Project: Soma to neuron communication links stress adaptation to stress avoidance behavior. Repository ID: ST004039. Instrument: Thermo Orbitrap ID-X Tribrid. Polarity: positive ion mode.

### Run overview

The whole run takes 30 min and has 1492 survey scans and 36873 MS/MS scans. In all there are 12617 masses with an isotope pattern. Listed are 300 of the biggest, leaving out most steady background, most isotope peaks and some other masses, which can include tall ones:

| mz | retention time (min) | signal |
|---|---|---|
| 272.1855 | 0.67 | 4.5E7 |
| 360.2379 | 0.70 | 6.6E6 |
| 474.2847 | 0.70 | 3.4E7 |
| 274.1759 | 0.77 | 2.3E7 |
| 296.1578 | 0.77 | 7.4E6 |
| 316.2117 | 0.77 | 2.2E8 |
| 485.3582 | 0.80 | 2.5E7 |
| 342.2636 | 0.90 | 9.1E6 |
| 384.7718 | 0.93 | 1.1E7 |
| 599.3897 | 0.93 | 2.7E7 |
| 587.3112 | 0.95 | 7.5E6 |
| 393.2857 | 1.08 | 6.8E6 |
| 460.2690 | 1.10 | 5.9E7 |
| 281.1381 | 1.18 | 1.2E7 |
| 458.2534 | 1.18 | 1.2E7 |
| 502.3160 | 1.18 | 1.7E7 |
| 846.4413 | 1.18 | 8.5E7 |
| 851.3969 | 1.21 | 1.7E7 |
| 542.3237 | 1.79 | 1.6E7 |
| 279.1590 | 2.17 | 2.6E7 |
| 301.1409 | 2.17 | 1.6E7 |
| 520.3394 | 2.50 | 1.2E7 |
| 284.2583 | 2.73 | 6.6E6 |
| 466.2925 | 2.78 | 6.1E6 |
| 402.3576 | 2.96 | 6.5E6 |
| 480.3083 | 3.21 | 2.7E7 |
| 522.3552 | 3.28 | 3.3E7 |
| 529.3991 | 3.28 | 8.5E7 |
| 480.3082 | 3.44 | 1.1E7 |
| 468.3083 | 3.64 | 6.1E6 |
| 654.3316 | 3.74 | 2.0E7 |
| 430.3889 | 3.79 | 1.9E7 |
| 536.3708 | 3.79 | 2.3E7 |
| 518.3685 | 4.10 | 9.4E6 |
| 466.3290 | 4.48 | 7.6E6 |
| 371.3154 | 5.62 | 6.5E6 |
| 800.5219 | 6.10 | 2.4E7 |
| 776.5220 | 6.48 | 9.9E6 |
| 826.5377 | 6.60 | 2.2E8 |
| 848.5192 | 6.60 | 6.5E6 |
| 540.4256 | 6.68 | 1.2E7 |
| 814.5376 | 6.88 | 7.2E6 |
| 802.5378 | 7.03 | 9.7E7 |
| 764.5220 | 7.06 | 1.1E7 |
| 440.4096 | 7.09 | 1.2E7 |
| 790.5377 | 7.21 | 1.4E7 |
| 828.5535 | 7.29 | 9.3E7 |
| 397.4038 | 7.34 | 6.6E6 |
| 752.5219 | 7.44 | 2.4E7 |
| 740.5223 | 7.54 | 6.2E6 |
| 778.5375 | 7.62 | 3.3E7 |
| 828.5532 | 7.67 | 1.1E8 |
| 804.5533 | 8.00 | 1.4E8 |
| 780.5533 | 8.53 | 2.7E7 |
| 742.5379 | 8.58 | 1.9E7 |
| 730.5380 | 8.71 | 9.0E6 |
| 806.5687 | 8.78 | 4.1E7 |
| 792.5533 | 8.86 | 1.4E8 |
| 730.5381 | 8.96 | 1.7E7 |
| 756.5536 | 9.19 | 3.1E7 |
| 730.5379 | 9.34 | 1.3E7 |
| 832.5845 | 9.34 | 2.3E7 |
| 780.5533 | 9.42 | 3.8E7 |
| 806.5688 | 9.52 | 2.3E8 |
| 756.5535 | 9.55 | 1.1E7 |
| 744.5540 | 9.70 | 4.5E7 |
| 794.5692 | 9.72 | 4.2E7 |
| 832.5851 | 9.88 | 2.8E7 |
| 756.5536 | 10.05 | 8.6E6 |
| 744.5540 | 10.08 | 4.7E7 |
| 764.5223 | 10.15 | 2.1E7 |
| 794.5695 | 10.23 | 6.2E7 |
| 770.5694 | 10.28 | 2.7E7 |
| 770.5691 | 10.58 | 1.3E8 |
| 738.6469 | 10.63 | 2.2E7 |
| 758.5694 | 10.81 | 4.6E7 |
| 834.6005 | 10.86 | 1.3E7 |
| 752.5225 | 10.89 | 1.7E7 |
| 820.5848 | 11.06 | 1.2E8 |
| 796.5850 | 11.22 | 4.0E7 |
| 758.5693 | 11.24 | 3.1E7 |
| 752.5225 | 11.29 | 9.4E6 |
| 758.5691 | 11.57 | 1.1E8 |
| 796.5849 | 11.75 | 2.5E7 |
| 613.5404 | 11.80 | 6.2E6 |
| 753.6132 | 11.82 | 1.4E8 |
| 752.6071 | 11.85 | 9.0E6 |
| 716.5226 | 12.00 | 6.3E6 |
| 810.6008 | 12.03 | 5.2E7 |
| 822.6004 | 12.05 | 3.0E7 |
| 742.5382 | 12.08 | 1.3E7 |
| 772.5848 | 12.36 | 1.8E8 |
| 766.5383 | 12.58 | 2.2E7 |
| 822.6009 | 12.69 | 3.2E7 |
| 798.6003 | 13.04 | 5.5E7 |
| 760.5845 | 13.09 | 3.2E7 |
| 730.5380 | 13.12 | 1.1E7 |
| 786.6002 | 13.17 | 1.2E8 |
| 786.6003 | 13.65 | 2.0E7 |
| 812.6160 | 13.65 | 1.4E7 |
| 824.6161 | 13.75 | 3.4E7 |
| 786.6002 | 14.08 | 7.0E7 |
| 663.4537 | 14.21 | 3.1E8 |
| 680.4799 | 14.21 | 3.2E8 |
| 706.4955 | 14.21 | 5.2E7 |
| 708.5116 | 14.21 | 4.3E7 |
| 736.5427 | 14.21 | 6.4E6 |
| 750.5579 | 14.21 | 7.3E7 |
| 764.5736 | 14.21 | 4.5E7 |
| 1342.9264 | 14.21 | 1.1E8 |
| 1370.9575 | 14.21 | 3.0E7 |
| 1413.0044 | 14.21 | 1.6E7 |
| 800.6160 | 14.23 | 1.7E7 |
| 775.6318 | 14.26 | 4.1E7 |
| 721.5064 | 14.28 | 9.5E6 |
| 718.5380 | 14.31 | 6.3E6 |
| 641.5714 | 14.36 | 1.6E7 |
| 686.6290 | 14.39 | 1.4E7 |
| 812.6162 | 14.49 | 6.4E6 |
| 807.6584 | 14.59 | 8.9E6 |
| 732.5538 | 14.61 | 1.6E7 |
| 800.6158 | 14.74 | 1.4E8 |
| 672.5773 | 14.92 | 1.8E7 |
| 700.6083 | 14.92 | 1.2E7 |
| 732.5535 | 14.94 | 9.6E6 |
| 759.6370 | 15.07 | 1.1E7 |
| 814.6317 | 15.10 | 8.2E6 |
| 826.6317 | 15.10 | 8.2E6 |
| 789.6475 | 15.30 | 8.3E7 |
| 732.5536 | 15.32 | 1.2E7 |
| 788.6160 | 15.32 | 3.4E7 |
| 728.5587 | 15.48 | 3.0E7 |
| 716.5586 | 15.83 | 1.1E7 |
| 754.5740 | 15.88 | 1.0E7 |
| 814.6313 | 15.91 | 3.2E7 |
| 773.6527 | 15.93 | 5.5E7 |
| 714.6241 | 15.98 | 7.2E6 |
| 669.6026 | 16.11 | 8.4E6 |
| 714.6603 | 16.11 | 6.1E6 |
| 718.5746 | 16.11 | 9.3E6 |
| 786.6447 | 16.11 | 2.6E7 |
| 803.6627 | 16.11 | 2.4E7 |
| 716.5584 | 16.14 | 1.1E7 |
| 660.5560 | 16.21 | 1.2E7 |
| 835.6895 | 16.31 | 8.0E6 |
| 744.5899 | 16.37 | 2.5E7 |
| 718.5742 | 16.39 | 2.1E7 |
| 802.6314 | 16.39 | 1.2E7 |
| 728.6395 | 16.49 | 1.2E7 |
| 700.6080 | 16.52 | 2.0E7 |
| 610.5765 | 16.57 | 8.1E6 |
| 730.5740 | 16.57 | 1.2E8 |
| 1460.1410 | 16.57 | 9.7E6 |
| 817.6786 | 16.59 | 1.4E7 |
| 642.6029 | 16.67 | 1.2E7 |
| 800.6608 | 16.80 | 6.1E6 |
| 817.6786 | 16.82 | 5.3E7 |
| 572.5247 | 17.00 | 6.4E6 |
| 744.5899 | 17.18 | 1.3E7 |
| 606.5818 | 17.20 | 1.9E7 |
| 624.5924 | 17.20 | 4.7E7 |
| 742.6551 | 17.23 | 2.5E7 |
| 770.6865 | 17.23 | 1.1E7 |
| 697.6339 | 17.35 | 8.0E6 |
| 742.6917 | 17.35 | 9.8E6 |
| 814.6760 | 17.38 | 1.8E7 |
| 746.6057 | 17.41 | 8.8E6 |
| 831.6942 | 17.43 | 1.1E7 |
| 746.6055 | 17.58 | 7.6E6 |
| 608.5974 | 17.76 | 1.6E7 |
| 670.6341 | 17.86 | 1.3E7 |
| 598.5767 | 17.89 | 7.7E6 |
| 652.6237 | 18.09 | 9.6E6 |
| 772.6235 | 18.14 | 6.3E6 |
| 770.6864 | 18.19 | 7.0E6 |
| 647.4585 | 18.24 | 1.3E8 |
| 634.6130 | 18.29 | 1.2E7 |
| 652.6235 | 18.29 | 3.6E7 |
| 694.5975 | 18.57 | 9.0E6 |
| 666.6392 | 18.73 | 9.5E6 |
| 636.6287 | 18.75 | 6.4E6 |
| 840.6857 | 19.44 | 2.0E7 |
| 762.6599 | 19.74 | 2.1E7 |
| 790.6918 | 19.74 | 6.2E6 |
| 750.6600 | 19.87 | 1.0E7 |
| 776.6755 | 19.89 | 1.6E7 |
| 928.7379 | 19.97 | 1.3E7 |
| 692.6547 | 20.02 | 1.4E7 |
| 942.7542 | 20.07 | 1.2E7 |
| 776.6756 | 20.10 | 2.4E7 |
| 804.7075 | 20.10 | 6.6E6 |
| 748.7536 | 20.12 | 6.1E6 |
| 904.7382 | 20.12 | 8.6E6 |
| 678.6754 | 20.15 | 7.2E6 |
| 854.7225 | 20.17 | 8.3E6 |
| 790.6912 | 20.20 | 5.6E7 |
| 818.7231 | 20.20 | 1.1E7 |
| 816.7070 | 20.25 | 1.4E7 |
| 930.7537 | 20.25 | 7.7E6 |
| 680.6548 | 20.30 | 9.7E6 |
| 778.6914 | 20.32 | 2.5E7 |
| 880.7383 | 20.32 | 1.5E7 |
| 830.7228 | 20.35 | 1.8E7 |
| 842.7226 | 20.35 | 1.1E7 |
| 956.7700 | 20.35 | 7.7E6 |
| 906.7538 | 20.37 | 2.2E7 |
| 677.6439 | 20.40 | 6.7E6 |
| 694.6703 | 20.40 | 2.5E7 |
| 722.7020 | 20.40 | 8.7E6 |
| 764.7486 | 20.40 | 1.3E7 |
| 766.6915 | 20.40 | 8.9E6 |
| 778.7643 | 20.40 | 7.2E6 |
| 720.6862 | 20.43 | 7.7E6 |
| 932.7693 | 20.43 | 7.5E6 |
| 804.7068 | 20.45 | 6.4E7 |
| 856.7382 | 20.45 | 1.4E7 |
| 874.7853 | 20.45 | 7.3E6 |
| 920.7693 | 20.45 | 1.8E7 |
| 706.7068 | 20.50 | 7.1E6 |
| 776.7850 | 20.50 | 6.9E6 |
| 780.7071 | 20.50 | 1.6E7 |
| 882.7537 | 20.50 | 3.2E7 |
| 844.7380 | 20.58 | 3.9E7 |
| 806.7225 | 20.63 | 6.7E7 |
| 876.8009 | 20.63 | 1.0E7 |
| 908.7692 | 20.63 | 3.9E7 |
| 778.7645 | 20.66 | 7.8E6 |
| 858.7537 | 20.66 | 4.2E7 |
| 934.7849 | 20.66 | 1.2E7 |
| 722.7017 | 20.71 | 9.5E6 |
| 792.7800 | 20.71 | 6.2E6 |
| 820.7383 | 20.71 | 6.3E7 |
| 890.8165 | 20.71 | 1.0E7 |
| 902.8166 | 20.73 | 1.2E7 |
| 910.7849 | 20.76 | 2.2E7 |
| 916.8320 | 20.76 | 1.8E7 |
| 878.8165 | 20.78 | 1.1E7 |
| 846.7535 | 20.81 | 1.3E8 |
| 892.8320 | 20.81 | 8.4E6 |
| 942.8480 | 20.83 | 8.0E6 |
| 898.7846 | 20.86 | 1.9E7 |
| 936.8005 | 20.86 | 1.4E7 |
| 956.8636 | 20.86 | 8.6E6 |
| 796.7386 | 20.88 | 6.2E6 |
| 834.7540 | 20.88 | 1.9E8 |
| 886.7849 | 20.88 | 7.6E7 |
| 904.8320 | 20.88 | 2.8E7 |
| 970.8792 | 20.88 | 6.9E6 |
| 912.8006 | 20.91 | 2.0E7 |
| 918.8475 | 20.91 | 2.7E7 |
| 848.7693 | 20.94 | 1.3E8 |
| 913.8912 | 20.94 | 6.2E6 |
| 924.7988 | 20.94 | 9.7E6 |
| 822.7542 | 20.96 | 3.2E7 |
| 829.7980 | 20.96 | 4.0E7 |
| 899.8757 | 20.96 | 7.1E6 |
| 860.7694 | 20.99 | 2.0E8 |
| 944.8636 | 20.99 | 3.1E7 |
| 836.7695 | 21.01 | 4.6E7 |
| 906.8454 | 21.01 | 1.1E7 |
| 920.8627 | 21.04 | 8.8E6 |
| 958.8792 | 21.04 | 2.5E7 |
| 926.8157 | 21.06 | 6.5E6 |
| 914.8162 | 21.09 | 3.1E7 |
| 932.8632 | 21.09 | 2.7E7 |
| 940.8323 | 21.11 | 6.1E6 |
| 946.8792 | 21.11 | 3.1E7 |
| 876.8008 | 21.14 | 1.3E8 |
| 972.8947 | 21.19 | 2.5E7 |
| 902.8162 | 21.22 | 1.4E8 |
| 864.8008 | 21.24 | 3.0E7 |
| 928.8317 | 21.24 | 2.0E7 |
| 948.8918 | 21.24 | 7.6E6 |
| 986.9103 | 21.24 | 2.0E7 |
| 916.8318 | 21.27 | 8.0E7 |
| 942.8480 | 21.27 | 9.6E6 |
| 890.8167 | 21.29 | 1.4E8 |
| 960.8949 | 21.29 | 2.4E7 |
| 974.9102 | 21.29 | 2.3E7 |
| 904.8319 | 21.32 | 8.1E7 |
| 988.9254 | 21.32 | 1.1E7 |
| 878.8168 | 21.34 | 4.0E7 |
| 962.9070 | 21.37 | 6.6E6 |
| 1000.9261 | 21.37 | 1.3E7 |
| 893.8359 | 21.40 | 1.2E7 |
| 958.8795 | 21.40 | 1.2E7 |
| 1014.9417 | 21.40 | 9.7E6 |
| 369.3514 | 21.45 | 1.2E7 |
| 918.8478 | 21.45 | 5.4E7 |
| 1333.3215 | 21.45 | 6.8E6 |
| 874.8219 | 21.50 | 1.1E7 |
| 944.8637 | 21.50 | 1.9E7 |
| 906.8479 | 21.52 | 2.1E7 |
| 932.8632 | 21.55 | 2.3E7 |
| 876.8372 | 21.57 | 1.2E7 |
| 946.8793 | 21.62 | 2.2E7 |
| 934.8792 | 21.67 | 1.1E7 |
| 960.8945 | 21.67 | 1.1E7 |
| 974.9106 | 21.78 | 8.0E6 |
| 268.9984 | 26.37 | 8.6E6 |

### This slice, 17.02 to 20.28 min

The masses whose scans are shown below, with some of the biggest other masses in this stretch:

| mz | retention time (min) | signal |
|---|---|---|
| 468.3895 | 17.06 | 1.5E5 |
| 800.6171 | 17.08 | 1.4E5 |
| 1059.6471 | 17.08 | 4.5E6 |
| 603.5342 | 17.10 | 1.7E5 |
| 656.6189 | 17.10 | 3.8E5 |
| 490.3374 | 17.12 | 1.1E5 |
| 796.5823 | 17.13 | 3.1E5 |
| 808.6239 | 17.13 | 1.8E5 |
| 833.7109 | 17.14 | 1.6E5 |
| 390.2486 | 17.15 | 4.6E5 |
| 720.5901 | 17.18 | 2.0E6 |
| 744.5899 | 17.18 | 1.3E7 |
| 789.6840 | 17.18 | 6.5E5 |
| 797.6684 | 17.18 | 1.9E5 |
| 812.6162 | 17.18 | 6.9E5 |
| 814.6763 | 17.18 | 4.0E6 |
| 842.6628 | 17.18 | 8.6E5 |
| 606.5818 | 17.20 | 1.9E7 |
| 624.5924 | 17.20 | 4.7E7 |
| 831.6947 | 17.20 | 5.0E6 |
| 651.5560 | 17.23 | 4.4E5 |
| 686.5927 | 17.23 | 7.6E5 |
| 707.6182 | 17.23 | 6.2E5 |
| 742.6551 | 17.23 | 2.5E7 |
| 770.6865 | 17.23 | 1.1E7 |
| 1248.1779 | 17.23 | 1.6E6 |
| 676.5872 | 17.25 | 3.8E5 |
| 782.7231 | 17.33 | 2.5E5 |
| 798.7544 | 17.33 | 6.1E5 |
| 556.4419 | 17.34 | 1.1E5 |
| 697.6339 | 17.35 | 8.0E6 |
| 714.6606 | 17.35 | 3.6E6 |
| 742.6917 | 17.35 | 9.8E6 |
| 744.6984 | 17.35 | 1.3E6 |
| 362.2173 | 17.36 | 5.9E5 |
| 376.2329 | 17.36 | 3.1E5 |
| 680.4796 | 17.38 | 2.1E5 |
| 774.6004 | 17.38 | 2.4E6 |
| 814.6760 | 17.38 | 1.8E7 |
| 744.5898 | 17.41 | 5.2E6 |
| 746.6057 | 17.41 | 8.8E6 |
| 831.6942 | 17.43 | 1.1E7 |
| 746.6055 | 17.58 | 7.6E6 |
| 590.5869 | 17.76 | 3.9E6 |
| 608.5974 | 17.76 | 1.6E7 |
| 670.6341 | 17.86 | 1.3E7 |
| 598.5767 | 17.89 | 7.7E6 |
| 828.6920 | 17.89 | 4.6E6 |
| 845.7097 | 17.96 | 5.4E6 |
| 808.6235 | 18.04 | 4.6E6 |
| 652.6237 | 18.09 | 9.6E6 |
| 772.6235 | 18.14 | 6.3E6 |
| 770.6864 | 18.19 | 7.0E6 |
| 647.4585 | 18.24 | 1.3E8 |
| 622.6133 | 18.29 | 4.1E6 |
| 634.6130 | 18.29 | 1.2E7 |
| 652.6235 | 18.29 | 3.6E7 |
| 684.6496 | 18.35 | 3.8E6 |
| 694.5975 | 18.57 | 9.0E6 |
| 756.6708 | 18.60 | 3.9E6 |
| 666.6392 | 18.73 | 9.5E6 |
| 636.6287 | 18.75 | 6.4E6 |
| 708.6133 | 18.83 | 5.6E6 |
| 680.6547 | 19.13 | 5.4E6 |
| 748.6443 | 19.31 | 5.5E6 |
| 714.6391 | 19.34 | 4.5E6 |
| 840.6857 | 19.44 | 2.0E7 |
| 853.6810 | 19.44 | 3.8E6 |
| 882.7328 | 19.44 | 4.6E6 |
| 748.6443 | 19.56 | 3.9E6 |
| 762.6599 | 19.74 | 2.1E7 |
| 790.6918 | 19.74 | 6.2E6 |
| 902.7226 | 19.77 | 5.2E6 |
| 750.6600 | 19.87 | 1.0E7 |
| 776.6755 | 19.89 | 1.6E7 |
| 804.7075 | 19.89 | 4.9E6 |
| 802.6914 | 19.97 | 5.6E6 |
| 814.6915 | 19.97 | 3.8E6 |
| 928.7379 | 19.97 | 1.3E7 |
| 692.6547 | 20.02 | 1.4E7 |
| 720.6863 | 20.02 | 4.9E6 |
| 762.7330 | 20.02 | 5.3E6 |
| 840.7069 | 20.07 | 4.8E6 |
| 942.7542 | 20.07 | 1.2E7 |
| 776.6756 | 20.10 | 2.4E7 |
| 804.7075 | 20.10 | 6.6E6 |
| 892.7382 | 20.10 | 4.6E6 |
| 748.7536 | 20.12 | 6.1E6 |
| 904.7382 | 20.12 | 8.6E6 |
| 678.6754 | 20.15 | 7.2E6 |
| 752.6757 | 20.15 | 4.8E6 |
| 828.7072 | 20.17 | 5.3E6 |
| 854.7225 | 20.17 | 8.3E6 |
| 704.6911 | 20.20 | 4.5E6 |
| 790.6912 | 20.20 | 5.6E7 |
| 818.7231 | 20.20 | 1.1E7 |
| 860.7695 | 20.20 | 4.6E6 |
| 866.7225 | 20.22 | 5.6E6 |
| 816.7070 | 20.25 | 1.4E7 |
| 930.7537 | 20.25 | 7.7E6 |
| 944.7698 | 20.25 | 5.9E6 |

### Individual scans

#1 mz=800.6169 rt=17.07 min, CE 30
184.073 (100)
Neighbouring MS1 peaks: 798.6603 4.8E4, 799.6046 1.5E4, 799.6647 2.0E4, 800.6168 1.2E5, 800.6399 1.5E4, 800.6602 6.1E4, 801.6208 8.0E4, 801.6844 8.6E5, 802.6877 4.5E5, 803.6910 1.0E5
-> Composition C45H87NO8P+; not identified further. (p = 1.00).
Fragment ions: 184.073: C5H15NO4P+

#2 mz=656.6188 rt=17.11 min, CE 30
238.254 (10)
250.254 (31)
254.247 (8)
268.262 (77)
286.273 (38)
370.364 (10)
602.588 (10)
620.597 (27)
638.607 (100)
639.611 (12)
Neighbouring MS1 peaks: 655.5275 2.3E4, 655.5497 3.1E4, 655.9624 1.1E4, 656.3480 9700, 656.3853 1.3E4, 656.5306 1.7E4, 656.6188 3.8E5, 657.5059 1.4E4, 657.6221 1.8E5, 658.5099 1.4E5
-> [M+H]+ of Cer 40:0;O4, C40H81NO5. (p = 0.96).
Fragment ions: 254.247: C16H32NO+ | 268.262: C17H34NO+ | 286.273: C17H36NO2+ | 602.588: C40H76NO2+ (3 H2O lost) | 620.597: C40H78NO3+ (2 H2O lost) | 638.607: C40H80NO4+ (H2O lost)

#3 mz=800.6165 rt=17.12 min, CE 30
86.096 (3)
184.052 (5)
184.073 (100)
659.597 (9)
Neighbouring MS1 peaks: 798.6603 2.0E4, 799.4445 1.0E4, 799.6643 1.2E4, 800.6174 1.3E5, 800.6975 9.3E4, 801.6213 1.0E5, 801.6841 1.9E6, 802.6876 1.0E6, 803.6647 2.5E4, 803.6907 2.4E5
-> Composition C45H87NO8P+; not identified further. (p = 0.98).
Fragment ions: 184.073: C5H15NO4P+ | 659.597: C43H79O4+

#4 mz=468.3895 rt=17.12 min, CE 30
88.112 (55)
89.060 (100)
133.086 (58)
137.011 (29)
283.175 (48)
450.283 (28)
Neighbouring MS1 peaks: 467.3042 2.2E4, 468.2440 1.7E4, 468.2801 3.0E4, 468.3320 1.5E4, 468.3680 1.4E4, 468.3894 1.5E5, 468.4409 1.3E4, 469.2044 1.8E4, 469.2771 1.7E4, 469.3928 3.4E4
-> Tentative composition C24H54NO7+. (p = 0.77). Likely class: Organooxygen compounds.
Fragment ions: 283.175: C12H27O7+

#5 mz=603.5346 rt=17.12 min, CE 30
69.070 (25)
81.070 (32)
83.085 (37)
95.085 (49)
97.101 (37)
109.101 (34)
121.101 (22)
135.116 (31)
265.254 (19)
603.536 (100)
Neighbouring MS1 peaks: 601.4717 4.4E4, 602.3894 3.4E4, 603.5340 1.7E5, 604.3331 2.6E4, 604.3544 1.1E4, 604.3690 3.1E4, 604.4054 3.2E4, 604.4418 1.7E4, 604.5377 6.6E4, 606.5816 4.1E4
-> Ion C39H71O4+, likely [M+H-H2O]+ of C39H72O5; structure open. (p = 0.97).
Fragment ions: 69.070: C5H9+ | 81.070: C6H9+ | 83.085: C6H11+ | 95.085: C7H11+ | 97.101: C7H13+ | 109.101: C8H13+ | 121.101: C9H13+ | 135.116: C10H15+ | 603.536: C39H71O4+ precursor

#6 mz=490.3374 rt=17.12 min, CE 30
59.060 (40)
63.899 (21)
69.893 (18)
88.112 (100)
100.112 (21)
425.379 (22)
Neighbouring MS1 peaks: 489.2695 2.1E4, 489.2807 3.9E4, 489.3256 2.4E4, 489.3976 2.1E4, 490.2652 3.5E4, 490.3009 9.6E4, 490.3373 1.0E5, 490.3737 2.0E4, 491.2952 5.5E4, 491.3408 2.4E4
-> Fragments with one fitting formula: 100.112 C6H14N+, 88.112 C5H14N+, 59.060 C2H7N2+. The spectrum may be mixed.

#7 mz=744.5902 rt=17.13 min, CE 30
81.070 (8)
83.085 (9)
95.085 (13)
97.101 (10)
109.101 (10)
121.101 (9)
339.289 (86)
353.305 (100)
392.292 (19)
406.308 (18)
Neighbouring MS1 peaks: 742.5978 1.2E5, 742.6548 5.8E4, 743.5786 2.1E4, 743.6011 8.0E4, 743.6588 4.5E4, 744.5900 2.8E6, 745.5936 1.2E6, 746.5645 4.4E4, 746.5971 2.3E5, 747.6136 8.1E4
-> Ion C42H83NO7P+, likely [M+H]+ of C42H82NO7P; structure open. (p = 0.99).
Fragment ions: 81.070: C6H9+ | 83.085: C6H11+ | 95.085: C7H11+ | 97.101: C7H13+ | 109.101: C8H13+ | 121.101: C9H13+ | 339.289: C21H39O3+ | 353.305: C22H41O3+ | 392.292: C20H43NO4P+ | 406.308: C21H45NO4P+

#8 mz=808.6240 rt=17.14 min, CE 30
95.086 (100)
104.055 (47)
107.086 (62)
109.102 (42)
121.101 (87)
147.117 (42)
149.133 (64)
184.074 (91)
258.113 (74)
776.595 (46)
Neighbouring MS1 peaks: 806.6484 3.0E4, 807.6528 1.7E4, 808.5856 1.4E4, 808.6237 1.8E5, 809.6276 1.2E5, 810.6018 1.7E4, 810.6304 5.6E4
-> Level 4: C47H87NO7P+.
Fragment ions: 95.086: C7H11+ | 107.086: C8H11+ | 109.102: C8H13+ | 121.101: C9H13+ | 147.117: C11H15+ | 149.133: C11H17+ | 184.074: C5H15NO4P+ | 776.595: C46H83NO6P+ (CH4O lost)

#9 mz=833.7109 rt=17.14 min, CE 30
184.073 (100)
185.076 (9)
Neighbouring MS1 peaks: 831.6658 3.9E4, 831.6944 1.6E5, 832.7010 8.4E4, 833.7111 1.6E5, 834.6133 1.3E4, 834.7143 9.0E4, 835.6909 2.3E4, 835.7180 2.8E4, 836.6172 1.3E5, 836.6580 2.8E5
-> Ion C47H98N2O7P+, likely [M+H]+ of C47H97N2O7P; structure open. A better scan would help confirm this. (p = 0.83).
Fragment ions: 184.073: C5H15NO4P+

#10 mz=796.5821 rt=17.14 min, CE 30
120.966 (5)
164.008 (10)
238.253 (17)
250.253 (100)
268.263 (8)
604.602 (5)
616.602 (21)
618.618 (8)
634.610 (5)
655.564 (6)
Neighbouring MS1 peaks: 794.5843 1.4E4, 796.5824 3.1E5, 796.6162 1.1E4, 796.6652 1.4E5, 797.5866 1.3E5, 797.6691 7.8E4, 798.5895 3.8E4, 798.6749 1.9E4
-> [M+Na]+ of PE 38:1, C43H84NO8P. This ion alone may not settle the call. (p = 0.91).
Fragment ions: 164.008: C2H8NNaO4P+ | 238.253: C16H32N+ | 250.253: C17H32N+ | 268.263: C17H34NO+ | 604.602: C40H78NO2+ | 616.602: C41H78NO2+ | 618.618: C41H80NO2+ | 634.610: C39H81NNaO3+ | 655.564: C41H76NaO4+

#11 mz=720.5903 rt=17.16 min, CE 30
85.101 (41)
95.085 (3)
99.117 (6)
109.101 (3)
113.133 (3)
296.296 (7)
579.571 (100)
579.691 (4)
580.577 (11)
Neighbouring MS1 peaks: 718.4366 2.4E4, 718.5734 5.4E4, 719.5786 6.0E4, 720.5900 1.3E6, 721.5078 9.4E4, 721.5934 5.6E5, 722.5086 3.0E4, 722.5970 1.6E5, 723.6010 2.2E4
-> Composition C40H83NO7P+; not identified further. (p = 0.98).
Fragment ions: 85.101: C6H13+ | 99.117: C7H15+ | 579.571: C38H75O3+

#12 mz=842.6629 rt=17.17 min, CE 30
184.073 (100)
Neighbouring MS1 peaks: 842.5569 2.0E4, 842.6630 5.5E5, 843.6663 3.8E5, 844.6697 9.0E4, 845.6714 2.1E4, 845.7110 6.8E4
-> Ion C48H93NO8P+, likely [M+H]+ of C48H92NO8P; structure open. (p = 0.99).
Fragment ions: 184.073: C5H15NO4P+

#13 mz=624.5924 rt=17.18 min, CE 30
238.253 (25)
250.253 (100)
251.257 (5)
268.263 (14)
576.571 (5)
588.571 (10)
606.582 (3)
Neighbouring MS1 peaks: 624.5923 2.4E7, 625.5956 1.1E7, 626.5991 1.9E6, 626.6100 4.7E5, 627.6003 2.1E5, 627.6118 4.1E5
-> Ion C39H78NO4+, likely [M+H]+ of C39H77NO4; structure open. (p = 0.99).
Fragment ions: 238.253: C16H32N+ | 250.253: C17H32N+ | 268.263: C17H34NO+ | 576.571: C38H74NO2+ (CH4O2 lost) | 588.571: C39H74NO2+ (2 H2O lost)

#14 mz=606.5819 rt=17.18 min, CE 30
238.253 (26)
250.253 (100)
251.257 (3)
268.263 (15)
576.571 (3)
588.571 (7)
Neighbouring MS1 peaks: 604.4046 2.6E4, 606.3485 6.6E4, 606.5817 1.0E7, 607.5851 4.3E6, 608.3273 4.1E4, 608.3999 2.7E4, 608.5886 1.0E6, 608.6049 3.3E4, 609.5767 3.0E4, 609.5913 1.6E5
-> Appears at about the same time as scan 13, and the two masses fit one molecule, C39H77NO4, as [M+H]+ there and [M+H-H2O]+ here. So this ion is probably C39H76NO3+.
Fragment ions: 238.253: C16H32N+ | 250.253: C17H32N+ | 268.263: C17H34NO+ | 588.571: C39H74NO2+ (H2O lost)

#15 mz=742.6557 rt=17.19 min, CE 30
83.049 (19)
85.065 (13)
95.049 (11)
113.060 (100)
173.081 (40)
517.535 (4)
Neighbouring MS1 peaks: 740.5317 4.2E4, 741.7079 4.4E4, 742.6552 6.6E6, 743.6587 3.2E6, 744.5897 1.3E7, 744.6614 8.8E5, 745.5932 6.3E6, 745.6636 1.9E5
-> Level 4: C44H88NO7+.
Fragment ions: 83.049: C5H7O+ | 85.065: C5H9O+ | 95.049: C6H7O+ | 113.060: C6H9O2+ | 173.081: C8H13O4+

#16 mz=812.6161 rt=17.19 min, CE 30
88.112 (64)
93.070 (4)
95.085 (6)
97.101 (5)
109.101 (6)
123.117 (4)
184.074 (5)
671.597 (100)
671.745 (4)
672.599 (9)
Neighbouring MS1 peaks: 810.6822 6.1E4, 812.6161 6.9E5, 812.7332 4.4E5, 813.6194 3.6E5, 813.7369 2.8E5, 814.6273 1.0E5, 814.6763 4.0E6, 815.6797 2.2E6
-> Composition C46H87NO8P+; not identified further. (p = 1.00).
Fragment ions: 88.112: C5H14N+ | 93.070: C7H9+ | 95.085: C7H11+ | 97.101: C7H13+ | 109.101: C8H13+ | 184.074: C5H15NO4P+ | 671.597: C44H79O4+

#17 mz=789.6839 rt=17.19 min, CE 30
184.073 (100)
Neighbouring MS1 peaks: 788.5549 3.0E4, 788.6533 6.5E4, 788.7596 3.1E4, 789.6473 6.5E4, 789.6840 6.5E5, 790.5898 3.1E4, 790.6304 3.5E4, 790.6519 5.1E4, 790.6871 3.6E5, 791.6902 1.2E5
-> Ion C45H94N2O6P+, likely [M+H]+ of C45H93N2O6P; structure open. (p = 0.97). Likely class: Sphingolipids.
Fragment ions: 184.073: C5H15NO4P+

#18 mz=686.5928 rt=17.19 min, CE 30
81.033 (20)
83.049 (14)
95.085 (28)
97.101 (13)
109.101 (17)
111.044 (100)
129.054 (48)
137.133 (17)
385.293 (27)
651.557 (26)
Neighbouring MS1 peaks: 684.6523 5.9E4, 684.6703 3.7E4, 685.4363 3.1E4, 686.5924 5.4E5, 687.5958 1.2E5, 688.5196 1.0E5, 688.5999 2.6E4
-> Ion C40H80NO7+, likely [M+NH4]+ of C40H76O7; structure open. (p = 0.96).
Chance of each structure for C40H76O7 [M+NH4]+: 0.05 CCCCCCCCCCCCCCCCCC(=O)OCC(OC(=O)CCCCCCCCCCCCCCC)C1OCC(O)C1O (in silico) | 0.04 CCCCCCCCCCCCCCCCCC(=O)OC(COC(=O)CCCCCCCCCCCCCCC)C1OCC(O)C1O (in silico) | 0.04 CCCCCCCCCCCCCCCCCC(=O)OCC(O)C1OCC(OC(=O)CCCCCCCCCCCCCCC)C1O | 0.87 other
Fragment ions: 81.033: C5H5O+ | 83.049: C5H7O+ | 95.085: C7H11+ | 97.101: C7H13+ | 109.101: C8H13+ | 111.044: C6H7O2+ | 129.054: C6H9O3+ | 137.133: C10H17+

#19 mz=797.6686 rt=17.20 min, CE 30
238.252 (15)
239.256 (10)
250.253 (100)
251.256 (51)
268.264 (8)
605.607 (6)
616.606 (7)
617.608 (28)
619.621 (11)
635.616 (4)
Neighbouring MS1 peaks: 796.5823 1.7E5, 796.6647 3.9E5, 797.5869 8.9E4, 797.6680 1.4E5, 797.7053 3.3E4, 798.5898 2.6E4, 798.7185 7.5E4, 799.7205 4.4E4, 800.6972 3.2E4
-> [M+H]+ of HexCer 41:2;O2, C47H89NO8. What was isolated is the M+1 isotope of that ion. (p = 0.91)

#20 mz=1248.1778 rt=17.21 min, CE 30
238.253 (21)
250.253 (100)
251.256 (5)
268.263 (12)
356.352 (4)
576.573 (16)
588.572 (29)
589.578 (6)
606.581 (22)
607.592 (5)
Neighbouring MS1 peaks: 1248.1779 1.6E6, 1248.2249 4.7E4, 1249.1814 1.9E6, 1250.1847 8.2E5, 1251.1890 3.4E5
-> Comes out with scan 13, and the two masses fit one molecule, C39H77NO4, as [M+H]+ there and [2M+H]+ here. That would make the ion C78H155N2O8+.
Fragment ions: 238.253: C16H32N+ | 250.253: C17H32N+ | 268.263: C17H34NO+ | 356.352: C22H46NO2+

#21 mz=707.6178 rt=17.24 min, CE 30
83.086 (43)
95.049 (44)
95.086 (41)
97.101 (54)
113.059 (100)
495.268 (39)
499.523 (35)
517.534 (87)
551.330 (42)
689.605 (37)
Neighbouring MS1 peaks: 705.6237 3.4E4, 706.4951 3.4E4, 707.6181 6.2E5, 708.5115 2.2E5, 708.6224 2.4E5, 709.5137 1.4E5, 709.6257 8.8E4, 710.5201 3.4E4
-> Composition C44H83O6+; not identified further. (p = 0.96).
Fragment ions: 83.086: C6H11+ | 95.049: C6H7O+ | 95.086: C7H11+ | 97.101: C7H13+ | 113.059: C6H9O2+ | 499.523: C36H67+ | 517.534: C36H69O+ | 689.605: C44H81O5+ (H2O lost)

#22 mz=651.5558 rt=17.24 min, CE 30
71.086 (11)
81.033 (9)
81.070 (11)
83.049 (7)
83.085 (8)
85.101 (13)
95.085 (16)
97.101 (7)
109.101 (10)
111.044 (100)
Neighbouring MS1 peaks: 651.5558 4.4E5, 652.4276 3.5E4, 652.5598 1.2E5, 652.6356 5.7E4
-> Appears at about the same time as scan 18, and together they fit one molecule, C40H76O7, as [M+NH4]+ there and [M+H-H2O]+ here. So this ion is probably C40H75O6+.
Fragment ions: 71.086: C5H11+ | 81.033: C5H5O+ | 81.070: C6H9+ | 83.049: C5H7O+ | 83.085: C6H11+ | 85.101: C6H13+ | 95.085: C7H11+ | 97.101: C7H13+ | 109.101: C8H13+ | 111.044: C6H7O2+

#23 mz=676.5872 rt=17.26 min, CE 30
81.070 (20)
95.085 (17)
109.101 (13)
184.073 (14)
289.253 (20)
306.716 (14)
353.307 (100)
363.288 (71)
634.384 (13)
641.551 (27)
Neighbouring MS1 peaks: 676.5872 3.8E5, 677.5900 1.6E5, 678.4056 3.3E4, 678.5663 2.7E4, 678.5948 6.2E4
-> Composition C42H78NO5+; not identified further. (p = 1.00). Likely class: Glycerolipids.
Fragment ions: 81.070: C6H9+ | 95.085: C7H11+ | 109.101: C8H13+ | 289.253: C20H33O+ | 353.307: C25H39N+• | 363.288: C23H39O3+

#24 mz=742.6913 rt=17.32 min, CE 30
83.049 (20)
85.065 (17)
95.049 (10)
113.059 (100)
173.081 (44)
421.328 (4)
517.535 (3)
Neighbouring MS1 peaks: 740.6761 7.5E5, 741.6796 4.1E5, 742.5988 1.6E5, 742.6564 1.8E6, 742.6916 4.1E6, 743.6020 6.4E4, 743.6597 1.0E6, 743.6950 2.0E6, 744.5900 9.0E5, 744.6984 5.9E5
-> Ion C45H92NO6+; neutral C45H88O6, RDBE 2; structure open.
Fragment ions: 83.049: C5H7O+ | 85.065: C5H9O+ | 95.049: C6H7O+ | 113.059: C6H9O2+ | 173.081: C8H13O4+

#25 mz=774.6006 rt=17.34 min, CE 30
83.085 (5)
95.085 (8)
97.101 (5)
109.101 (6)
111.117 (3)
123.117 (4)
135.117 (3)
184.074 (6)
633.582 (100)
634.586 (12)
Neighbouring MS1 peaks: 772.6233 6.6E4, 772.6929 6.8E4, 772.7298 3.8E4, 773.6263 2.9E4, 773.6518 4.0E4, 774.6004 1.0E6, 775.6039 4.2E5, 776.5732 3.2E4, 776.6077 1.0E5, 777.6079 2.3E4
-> Composition C43H85NO8P+; not identified further. (p = 1.00).
Fragment ions: 83.085: C6H11+ | 95.085: C7H11+ | 97.101: C7H13+ | 109.101: C8H13+ | 184.074: C5H15NO4P+ | 633.582: C41H77O4+

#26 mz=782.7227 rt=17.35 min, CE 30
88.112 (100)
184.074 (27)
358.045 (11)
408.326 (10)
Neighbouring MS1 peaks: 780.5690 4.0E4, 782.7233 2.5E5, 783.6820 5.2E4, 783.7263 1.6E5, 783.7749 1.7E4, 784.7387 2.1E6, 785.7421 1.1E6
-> Composition C48H96NO6+; not identified further. (p = 0.95).
Fragment ions: 88.112: C5H14N+

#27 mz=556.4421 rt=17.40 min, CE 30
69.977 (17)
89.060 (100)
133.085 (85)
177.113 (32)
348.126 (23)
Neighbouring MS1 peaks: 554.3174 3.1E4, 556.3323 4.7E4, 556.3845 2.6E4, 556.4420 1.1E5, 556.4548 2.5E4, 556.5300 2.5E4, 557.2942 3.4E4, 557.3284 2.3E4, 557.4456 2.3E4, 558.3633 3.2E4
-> Ion C28H62NO9+, likely [M+NH4]+ of C28H58O9; structure open. (p = 0.92). Likely class: Organooxygen compounds.
Chance of each structure for C28H58O9 [M+NH4]+: 0.43 Octaethylene glycol monododecyl ether, CCCCCCCCCCCCOCCOCCOCCOCCOCCOCCOCCOCCO | 0.10 CCCCCCOCCOCCOCCOCCOCCOCCOCCOCCOCCCCCC | 0.08 CCCCCCCOCCOCCOCCOCCOCCOCCOCCOCCOCCCCC | 0.39 other
Fragment ions: 89.060: C4H9O2+ | 133.085: C6H13O3+ | 177.113: C8H17O4+

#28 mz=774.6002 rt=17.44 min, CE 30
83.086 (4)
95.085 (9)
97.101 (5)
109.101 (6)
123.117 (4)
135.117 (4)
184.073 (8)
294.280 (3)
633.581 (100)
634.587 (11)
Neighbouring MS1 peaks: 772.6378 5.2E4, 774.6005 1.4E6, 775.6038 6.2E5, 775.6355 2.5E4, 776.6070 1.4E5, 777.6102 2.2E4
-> Composition C43H85NO8P+; not identified further. (p = 1.00).
Fragment ions: 83.086: C6H11+ | 95.085: C7H11+ | 97.101: C7H13+ | 109.101: C8H13+ | 123.117: C9H15+ | 184.073: C5H15NO4P+ | 633.581: C41H77O4+

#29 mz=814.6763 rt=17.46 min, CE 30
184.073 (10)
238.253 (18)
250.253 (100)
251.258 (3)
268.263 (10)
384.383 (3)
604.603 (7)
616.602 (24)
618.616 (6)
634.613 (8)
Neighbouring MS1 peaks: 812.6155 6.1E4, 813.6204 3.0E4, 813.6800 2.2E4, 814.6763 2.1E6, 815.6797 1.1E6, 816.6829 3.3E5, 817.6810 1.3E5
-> [M+H]+ of HexCer 41:1;O3, C47H91NO9. (p = 0.97).
Fragment ions: 238.253: C16H32N+ | 250.253: C17H32N+ | 268.263: C17H34NO+ | 604.603: C40H78NO2+ | 616.602: C41H78NO2+ | 618.616: C41H80NO2+ | 634.613: C41H80NO3+

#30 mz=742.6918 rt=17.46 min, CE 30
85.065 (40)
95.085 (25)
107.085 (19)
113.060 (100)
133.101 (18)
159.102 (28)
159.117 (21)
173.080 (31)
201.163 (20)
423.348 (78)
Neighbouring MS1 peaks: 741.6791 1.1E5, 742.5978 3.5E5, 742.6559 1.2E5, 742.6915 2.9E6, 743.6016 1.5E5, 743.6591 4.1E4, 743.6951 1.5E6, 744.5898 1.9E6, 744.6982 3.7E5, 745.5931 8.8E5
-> Fragments with one fitting formula: 133.101 C10H13+, 113.060 C6H9O2+, 107.085 C8H11+, 95.085 C7H11+, 85.065 C5H9O+.

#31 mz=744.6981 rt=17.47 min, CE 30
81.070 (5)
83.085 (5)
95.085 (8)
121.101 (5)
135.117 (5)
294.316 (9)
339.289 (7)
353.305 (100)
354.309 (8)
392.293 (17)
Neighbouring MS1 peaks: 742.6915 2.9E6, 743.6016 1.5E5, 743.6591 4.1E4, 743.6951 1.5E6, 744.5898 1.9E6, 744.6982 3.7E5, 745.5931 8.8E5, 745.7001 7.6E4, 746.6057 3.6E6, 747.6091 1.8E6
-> Fragments with one fitting formula: 95.085 C7H11+, 83.085 C6H11+. Candidate ion formulas, none certain: C47H90N3O3+ 0.22. The spectrum may be mixed.

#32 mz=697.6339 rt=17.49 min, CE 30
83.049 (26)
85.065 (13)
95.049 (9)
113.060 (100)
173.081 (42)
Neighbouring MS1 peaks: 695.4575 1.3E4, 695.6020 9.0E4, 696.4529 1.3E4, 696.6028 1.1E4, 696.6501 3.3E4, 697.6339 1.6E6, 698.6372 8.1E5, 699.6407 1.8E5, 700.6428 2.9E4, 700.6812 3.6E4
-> Formula only (level 4): C43H84O6, [M+H]+.
Fragment ions: 83.049: C5H7O+ | 85.065: C5H9O+ | 95.049: C6H7O+ | 113.060: C6H9O2+ | 173.081: C8H13O4+

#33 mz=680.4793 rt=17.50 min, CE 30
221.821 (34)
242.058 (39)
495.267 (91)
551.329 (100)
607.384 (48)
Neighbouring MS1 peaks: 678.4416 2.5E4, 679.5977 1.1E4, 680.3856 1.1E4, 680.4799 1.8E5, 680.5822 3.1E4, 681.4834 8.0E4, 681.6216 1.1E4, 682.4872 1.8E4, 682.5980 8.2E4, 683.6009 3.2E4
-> Tentative composition C42H67NO4P+.

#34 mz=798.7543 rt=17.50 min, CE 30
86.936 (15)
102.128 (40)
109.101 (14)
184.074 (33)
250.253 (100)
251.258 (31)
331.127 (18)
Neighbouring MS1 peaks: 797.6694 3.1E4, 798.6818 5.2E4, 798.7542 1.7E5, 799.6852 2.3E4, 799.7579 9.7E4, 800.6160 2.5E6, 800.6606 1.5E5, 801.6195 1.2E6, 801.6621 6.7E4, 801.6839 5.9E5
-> Fragments with one fitting formula: 109.101 C8H13+, 102.128 C6H16N+.

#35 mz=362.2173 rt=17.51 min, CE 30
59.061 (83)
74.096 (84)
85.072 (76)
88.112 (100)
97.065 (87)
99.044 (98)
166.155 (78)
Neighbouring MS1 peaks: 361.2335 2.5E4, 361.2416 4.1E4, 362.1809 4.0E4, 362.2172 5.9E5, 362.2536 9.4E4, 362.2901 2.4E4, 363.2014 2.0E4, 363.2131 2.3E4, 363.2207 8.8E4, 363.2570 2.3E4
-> Tentative composition C17H32NO7+. (p = 0.57).
Fragment ions: 97.065: C6H9O+ | 99.044: C5H7O2+

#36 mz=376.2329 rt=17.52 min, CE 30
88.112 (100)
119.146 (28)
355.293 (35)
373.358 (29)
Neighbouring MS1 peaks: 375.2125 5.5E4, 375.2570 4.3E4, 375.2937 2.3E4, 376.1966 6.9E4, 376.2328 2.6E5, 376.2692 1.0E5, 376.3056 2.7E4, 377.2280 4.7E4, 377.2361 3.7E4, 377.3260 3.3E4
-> Tentative composition C18H34NO7+. A better scan would help confirm this. (p = 0.83).
Fragment ions: 88.112: C5H14N+

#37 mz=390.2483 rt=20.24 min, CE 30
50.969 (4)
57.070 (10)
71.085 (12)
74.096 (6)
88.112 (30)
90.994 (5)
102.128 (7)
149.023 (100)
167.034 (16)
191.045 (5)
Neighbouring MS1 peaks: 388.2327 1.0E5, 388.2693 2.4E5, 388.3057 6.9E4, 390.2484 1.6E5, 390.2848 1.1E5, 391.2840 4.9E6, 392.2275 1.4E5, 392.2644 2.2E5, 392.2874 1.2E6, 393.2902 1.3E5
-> Fragments with one fitting formula: 102.128 C6H16N+, 88.112 C5H14N+, 74.096 C4H12N+, 71.085 C5H11+, 57.070 C4H9+.

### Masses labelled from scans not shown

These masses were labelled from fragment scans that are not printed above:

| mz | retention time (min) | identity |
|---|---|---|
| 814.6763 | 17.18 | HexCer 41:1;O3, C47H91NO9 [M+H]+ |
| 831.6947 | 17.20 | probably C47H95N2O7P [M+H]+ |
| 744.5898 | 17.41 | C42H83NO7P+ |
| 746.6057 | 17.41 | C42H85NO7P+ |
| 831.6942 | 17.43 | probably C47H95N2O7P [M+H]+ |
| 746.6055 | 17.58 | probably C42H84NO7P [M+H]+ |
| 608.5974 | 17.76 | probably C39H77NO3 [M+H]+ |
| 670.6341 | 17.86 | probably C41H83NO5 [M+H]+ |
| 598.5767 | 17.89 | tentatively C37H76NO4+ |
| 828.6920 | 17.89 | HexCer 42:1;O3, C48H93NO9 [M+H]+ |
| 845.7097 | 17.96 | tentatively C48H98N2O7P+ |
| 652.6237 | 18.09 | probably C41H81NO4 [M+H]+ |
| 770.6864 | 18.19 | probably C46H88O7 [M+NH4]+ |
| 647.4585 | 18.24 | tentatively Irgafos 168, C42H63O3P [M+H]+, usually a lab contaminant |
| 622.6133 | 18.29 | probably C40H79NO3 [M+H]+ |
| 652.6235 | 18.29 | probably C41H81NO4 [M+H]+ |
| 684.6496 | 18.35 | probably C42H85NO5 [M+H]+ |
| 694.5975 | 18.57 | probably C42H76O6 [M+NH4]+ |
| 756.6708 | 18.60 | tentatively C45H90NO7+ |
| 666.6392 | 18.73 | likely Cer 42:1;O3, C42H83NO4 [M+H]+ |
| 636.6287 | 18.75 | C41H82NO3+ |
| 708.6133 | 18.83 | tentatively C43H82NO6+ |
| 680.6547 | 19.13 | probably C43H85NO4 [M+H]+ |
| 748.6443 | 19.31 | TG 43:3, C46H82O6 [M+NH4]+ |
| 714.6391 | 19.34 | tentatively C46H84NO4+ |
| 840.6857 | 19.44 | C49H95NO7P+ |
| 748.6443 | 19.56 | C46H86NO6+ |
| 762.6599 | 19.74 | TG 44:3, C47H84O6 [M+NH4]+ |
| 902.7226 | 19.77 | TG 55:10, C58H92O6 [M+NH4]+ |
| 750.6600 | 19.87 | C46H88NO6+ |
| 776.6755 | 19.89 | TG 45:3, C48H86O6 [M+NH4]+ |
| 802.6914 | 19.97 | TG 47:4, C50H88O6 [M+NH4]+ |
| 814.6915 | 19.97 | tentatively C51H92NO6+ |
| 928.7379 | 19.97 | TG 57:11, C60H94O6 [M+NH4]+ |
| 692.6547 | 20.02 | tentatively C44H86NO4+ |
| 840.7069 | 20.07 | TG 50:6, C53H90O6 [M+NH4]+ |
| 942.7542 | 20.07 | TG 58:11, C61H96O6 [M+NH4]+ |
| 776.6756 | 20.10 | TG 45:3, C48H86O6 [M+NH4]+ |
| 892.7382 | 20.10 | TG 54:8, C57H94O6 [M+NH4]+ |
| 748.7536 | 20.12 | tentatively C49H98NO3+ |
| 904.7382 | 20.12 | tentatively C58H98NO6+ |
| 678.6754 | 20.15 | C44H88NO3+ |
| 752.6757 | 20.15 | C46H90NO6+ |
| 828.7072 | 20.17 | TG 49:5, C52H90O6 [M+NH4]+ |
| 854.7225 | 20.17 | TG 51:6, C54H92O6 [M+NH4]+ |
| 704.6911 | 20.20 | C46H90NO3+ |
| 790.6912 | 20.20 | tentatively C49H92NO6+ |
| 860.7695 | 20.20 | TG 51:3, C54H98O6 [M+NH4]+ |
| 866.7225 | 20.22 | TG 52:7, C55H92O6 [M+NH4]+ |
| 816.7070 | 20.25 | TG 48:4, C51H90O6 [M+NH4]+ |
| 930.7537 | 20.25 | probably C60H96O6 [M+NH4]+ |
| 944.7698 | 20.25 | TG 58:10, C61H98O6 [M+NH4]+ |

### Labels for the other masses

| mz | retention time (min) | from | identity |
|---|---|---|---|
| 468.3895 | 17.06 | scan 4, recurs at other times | tentatively C24H54NO7+ (perhaps background, or a peak's tail) |
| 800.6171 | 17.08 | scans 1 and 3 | C45H87NO8P+ |
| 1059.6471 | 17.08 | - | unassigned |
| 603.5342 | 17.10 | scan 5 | probably C39H72O5 [M+H-H2O]+ |
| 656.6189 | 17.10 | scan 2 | Cer 40:0;O4, C40H81NO5 [M+H]+ |
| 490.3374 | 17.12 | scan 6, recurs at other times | unassigned (perhaps background, or a peak's tail) |
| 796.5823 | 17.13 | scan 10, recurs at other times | likely PE 38:1, C43H84NO8P [M+Na]+ (perhaps background, or a peak's tail) |
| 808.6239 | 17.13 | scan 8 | C47H87NO7P+ |
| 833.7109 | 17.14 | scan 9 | probably C47H97N2O7P [M+H]+ |
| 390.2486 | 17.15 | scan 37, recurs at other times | unassigned (perhaps background, or a peak's tail) |
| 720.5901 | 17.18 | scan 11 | C40H83NO7P+ |
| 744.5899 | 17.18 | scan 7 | probably C42H82NO7P [M+H]+ |
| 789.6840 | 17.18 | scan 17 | probably C45H93N2O6P [M+H]+ |
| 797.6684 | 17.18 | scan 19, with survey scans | probably an isotope peak of 796.6651 |
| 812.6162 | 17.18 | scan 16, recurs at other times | C46H87NO8P+ (perhaps background, or a peak's tail) |
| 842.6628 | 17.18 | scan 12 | probably C48H92NO8P [M+H]+ |
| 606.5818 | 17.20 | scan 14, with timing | probably [M+H-H2O]+ of the molecule that gives 624.5924 (C39H77NO4) |
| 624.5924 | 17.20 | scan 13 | probably C39H77NO4 [M+H]+ |
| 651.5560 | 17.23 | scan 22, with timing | probably [M+H-H2O]+ of the molecule that gives 686.5927 (C40H76O7) |
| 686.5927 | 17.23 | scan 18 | probably C40H76O7 [M+NH4]+ |
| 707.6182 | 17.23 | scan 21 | C44H83O6+ |
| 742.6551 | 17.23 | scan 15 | C44H88NO7+ |
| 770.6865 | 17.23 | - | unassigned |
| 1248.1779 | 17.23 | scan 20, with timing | probably [2M+H]+ of the molecule that gives 624.5924 (C39H77NO4) |
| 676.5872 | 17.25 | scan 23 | C42H78NO5+ |
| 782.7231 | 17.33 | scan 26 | C48H96NO6+ |
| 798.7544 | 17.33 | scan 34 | unassigned |
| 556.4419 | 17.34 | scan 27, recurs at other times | probably C28H58O9 [M+NH4]+ (perhaps background, or a peak's tail) |
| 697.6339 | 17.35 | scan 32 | probably C43H84O6 [M+H]+ |
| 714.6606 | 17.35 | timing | probably [M+NH4]+ of the molecule that gives 697.6339 (C43H84O6) |
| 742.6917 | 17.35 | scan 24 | C45H92NO6+ |
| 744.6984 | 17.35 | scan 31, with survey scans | probably an isotope peak of 742.6917 |
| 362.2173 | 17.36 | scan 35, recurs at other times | tentatively C17H32NO7+ (perhaps background, or a peak's tail) |
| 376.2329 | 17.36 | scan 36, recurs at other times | tentatively C18H34NO7+ (perhaps background, or a peak's tail) |
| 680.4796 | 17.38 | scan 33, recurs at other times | tentatively C42H67NO4P+ (perhaps background, or a peak's tail) |
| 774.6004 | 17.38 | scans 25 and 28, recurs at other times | C43H85NO8P+ (perhaps background, or a peak's tail) |
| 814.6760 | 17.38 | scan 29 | HexCer 41:1;O3, C47H91NO9 [M+H]+ |
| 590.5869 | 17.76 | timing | probably [M+H-H2O]+ of the molecule that gives 608.5974 (C39H77NO3) |
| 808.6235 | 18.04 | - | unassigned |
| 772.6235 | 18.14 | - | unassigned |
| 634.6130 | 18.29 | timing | probably [M+H-H2O]+ of the molecule that gives 652.6235 (C41H81NO4) |
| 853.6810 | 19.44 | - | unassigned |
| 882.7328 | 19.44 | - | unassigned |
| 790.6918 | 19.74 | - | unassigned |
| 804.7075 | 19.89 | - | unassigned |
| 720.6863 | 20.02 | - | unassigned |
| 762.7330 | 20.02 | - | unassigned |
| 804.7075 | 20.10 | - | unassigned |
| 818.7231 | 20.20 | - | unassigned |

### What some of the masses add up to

- At 17.20 min, 3 masses probably come from one molecule, C39H77NO4: 624.5924 [M+H]+, 606.5818 [M+H-H2O]+ and 1248.1779 [2M+H]+.
- At 17.23 min, 2 masses probably come from one molecule, C40H76O7: 686.5927 [M+NH4]+ and 651.5560 [M+H-H2O]+.
- At 17.35 min, 2 masses probably come from one molecule, C43H84O6: 697.6339 [M+H]+ and 714.6606 [M+NH4]+.
- At 17.76 min, 2 masses probably come from one molecule, C39H77NO3: 608.5974 [M+H]+ and 590.5869 [M+H-H2O]+.
- At 18.29 min, 2 masses probably come from one molecule, C41H81NO4: 652.6235 [M+H]+ and 634.6130 [M+H-H2O]+.